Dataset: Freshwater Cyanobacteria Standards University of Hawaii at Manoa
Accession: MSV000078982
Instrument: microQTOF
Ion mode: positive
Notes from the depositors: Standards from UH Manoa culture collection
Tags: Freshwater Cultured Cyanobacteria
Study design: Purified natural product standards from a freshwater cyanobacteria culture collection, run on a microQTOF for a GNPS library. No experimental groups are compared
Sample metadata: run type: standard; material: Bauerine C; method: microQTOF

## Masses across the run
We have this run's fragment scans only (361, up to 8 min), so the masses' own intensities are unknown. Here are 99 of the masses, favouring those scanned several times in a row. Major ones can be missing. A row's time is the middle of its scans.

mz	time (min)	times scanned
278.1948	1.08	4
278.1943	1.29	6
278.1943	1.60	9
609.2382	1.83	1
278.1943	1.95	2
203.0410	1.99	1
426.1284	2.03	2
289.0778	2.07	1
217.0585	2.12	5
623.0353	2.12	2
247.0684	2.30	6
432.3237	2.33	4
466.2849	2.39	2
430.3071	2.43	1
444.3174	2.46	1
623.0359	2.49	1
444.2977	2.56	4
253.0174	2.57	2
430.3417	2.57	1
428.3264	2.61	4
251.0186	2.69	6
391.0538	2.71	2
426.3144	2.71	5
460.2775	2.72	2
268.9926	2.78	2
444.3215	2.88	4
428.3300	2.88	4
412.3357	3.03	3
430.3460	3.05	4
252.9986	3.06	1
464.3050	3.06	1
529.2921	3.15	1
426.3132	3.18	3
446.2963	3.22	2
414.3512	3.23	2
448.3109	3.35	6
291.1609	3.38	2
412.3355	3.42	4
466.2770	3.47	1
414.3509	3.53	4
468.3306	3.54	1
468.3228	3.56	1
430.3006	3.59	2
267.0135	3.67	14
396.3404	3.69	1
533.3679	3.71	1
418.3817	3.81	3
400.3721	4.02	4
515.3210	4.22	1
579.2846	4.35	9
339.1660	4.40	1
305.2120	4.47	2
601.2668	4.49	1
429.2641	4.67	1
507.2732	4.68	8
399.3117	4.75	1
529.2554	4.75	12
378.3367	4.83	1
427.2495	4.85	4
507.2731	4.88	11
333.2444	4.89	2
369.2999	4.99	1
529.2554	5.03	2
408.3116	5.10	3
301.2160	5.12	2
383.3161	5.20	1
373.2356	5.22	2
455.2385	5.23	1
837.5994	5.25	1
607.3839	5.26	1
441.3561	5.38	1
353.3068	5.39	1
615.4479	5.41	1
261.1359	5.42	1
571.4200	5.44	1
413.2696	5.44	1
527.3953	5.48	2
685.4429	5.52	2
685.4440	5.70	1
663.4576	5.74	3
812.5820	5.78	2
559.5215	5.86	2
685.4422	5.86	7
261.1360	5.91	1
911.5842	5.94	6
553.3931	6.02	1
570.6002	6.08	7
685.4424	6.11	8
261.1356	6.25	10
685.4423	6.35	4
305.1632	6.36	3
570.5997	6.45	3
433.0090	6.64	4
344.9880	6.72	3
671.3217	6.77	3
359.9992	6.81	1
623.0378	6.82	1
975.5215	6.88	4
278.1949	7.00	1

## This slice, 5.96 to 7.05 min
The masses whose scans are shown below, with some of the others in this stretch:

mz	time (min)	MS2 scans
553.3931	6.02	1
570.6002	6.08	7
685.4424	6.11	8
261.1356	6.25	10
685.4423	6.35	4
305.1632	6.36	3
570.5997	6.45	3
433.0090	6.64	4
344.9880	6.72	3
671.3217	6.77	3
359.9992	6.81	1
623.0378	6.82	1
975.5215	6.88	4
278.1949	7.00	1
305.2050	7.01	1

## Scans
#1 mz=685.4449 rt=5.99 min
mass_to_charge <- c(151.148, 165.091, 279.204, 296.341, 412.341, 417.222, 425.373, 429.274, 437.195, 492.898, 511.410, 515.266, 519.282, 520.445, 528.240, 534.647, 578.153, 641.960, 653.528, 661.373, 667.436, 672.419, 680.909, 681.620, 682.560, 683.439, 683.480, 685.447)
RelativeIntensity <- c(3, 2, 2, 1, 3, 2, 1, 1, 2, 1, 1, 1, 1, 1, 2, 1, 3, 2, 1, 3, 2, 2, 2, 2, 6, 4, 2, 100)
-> Mass differences fit H2O to 667.436. Low-mass fragments fit 151.148 C11H19+.

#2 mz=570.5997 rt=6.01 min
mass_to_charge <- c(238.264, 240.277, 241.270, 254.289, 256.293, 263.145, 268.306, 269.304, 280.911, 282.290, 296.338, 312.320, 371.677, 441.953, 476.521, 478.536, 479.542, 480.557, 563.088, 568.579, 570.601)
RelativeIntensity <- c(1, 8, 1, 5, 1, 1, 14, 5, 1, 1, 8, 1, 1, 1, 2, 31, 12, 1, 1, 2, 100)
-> Likely formula C40H76N ([M]+, ion C40H76N+). This scan alone may not settle the call. Estimated probability 0.86.
Peak formulas, by exact mass:
  m/z 570.601 precursor
  m/z 478.536 C33H68N+ (C7H8 lost)
  m/z 476.521 C33H66N+ (C7H10 lost)

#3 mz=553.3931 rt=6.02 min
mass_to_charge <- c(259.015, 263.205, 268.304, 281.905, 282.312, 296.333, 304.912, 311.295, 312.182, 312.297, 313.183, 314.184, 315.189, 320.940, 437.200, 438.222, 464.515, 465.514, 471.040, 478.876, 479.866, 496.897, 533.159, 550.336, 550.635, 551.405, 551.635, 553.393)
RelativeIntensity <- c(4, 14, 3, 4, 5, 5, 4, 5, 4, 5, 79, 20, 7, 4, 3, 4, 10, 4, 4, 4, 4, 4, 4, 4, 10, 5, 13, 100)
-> Best ion formula, uncertain: C30H58NaO5S+. This scan alone may not settle the call. Estimated probability 0.69.
Peak formulas, by exact mass:
  m/z 553.393 precursor
  m/z 311.295 C20H39O2+
  m/z 263.205 C14H31O2S+
Candidates for C30H58O5S [M+Na]+, with the chance of each:
  Didodecyl 3,3'-sulphinylbispropionate, CCCCCCCCCCCCOC(=O)CC[S+]([O-])CCC(=O)OCCCCCCCCCCCC 0.24
  none of these 0.76

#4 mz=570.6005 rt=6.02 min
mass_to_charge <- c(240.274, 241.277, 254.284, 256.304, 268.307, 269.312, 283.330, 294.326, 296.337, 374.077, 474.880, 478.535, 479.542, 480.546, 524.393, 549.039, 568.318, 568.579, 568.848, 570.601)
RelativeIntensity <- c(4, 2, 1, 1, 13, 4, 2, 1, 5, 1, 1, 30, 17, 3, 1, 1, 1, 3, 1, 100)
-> Likely formula C40H76N ([M]+, ion C40H76N+). Estimated probability 0.88. Likely class: Benzene and substituted derivatives.
Peak formulas, by exact mass:
  m/z 570.601 precursor
  m/z 478.535 C33H68N+ (C7H8 lost)

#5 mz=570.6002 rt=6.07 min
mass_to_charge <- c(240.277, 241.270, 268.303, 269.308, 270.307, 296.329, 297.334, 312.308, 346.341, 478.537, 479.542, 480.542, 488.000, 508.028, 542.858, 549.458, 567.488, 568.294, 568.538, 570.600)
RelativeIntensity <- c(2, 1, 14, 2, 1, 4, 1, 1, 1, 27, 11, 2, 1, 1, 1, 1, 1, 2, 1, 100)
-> Likely formula C40H76N ([M]+, ion C40H76N+). Estimated probability 0.89.
Peak formulas, by exact mass:
  m/z 570.600 precursor
  m/z 478.537 C33H68N+ (C7H8 lost)
  m/z 296.329 C20H42N+

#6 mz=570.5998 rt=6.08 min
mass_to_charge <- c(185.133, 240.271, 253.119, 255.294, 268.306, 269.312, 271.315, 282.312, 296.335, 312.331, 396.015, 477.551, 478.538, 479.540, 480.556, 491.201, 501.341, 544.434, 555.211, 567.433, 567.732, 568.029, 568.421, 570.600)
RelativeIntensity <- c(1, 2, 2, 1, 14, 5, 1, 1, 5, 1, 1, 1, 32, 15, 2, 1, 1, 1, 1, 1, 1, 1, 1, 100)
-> Likely formula C40H76N ([M]+, ion C40H76N+). Estimated probability 0.88.
Peak formulas, by exact mass:
  m/z 570.600 precursor
  m/z 478.538 C33H68N+ (C7H8 lost)

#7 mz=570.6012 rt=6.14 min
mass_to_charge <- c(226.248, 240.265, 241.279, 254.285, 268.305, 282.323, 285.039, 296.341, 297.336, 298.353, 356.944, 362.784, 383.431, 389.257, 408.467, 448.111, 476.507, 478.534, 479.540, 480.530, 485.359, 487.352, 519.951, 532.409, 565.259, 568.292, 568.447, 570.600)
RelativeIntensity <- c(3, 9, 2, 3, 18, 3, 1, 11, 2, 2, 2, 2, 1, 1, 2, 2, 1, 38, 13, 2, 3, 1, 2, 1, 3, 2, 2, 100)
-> Best ion formula, uncertain: C40H76N+. Estimated probability 0.60. Likely class: Benzene and substituted derivatives.
Peak formulas, by exact mass:
  m/z 570.600 precursor
  m/z 478.534 C33H68N+ (C7H8 lost)
  m/z 254.285 C17H36N+
Candidates for C40H76N [M]+, with the chance of each:
  benzyl-dihexadecyl-methylazanium, CCCCCCCCCCCCCCCC[N+](C)(CCCCCCCCCCCCCCCC)Cc1ccccc1 0.20
  none of these 0.80

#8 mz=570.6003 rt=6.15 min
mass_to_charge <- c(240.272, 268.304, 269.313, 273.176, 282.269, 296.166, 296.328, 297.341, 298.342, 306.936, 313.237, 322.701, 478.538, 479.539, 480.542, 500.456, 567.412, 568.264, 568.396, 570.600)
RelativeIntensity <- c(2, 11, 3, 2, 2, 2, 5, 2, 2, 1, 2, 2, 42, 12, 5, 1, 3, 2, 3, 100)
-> Best ion formula, uncertain: C40H76N+. Estimated probability 0.81. Likely class: Benzene and substituted derivatives.
Peak formulas, by exact mass:
  m/z 570.600 precursor
  m/z 478.538 C33H68N+ (C7H8 lost)
Candidates for C40H76N [M]+, with the chance of each:
  benzyl-dihexadecyl-methylazanium, CCCCCCCCCCCCCCCC[N+](C)(CCCCCCCCCCCCCCCC)Cc1ccccc1 0.20
  none of these 0.80

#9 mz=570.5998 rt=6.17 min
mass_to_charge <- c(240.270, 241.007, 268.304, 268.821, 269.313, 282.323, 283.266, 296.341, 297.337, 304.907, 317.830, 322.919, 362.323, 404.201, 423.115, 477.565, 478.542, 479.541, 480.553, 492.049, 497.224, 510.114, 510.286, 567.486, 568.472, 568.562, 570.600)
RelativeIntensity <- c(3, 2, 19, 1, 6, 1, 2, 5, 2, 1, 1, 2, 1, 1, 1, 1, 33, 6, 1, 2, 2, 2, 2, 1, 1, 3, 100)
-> Best ion formula, uncertain: C40H76N+. This scan alone may not settle the call.

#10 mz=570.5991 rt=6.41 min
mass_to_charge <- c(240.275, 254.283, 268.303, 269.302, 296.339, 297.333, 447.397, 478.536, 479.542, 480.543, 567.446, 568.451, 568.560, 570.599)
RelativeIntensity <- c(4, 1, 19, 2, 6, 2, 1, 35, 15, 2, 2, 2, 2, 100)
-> Likely formula C40H76N ([M]+, ion C40H76N+). This scan alone may not settle the call. Estimated probability 0.86.
Peak formulas, by exact mass:
  m/z 570.599 precursor
  m/z 478.536 C33H68N+ (C7H8 lost)
  m/z 254.283 C17H36N+

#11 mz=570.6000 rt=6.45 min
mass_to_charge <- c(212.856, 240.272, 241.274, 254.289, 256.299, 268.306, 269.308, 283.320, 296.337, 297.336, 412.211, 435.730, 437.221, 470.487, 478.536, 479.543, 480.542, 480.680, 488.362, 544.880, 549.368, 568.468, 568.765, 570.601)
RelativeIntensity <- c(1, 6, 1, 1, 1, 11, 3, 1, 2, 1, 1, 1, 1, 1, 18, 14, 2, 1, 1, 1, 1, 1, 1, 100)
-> Likely formula C40H76N ([M]+, ion C40H76N+). Estimated probability 0.90.
Peak formulas, by exact mass:
  m/z 570.601 precursor
  m/z 478.536 C33H68N+ (C7H8 lost)

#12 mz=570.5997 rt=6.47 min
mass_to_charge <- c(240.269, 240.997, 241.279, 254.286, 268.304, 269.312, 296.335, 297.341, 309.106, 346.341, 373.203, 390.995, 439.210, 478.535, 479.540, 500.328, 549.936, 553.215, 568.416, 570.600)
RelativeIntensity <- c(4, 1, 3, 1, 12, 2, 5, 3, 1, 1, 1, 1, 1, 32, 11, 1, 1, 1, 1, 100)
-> Likely formula C40H76N ([M]+, ion C40H76N+). Estimated probability 0.88.
Peak formulas, by exact mass:
  m/z 570.600 precursor
  m/z 478.535 C33H68N+ (C7H8 lost)
  m/z 240.269 C16H34N+

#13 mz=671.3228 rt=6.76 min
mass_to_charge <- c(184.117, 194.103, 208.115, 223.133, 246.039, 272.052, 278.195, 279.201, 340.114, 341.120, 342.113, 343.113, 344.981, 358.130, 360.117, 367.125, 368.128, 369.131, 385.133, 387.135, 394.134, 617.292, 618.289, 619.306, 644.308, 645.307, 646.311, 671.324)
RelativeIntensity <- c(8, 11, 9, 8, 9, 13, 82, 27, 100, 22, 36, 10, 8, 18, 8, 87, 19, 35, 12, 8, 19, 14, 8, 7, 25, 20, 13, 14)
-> Mass differences fit HCN to 644.308, 3 H2O to 617.292.

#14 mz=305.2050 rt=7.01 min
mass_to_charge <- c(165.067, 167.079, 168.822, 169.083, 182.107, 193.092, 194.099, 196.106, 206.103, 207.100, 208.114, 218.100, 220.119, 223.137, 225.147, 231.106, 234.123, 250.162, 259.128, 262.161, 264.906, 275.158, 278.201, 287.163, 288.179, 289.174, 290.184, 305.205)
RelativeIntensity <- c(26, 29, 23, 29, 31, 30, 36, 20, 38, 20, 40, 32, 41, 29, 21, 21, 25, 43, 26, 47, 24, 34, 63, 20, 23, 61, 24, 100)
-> Mass differences fit NH3 to 288.179.

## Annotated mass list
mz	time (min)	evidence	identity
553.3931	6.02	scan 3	tentatively C30H58NaO5S+
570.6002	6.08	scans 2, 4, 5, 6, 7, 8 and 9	probably C40H76N [M]+
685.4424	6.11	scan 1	unassigned
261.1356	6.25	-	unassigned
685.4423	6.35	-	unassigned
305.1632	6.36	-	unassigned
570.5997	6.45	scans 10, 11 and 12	probably C40H76N [M]+
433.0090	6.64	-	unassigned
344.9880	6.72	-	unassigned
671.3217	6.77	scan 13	unassigned
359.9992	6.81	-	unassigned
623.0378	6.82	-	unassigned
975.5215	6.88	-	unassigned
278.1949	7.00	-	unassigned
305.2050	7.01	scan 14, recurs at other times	unassigned (perhaps background, or a peak's tail)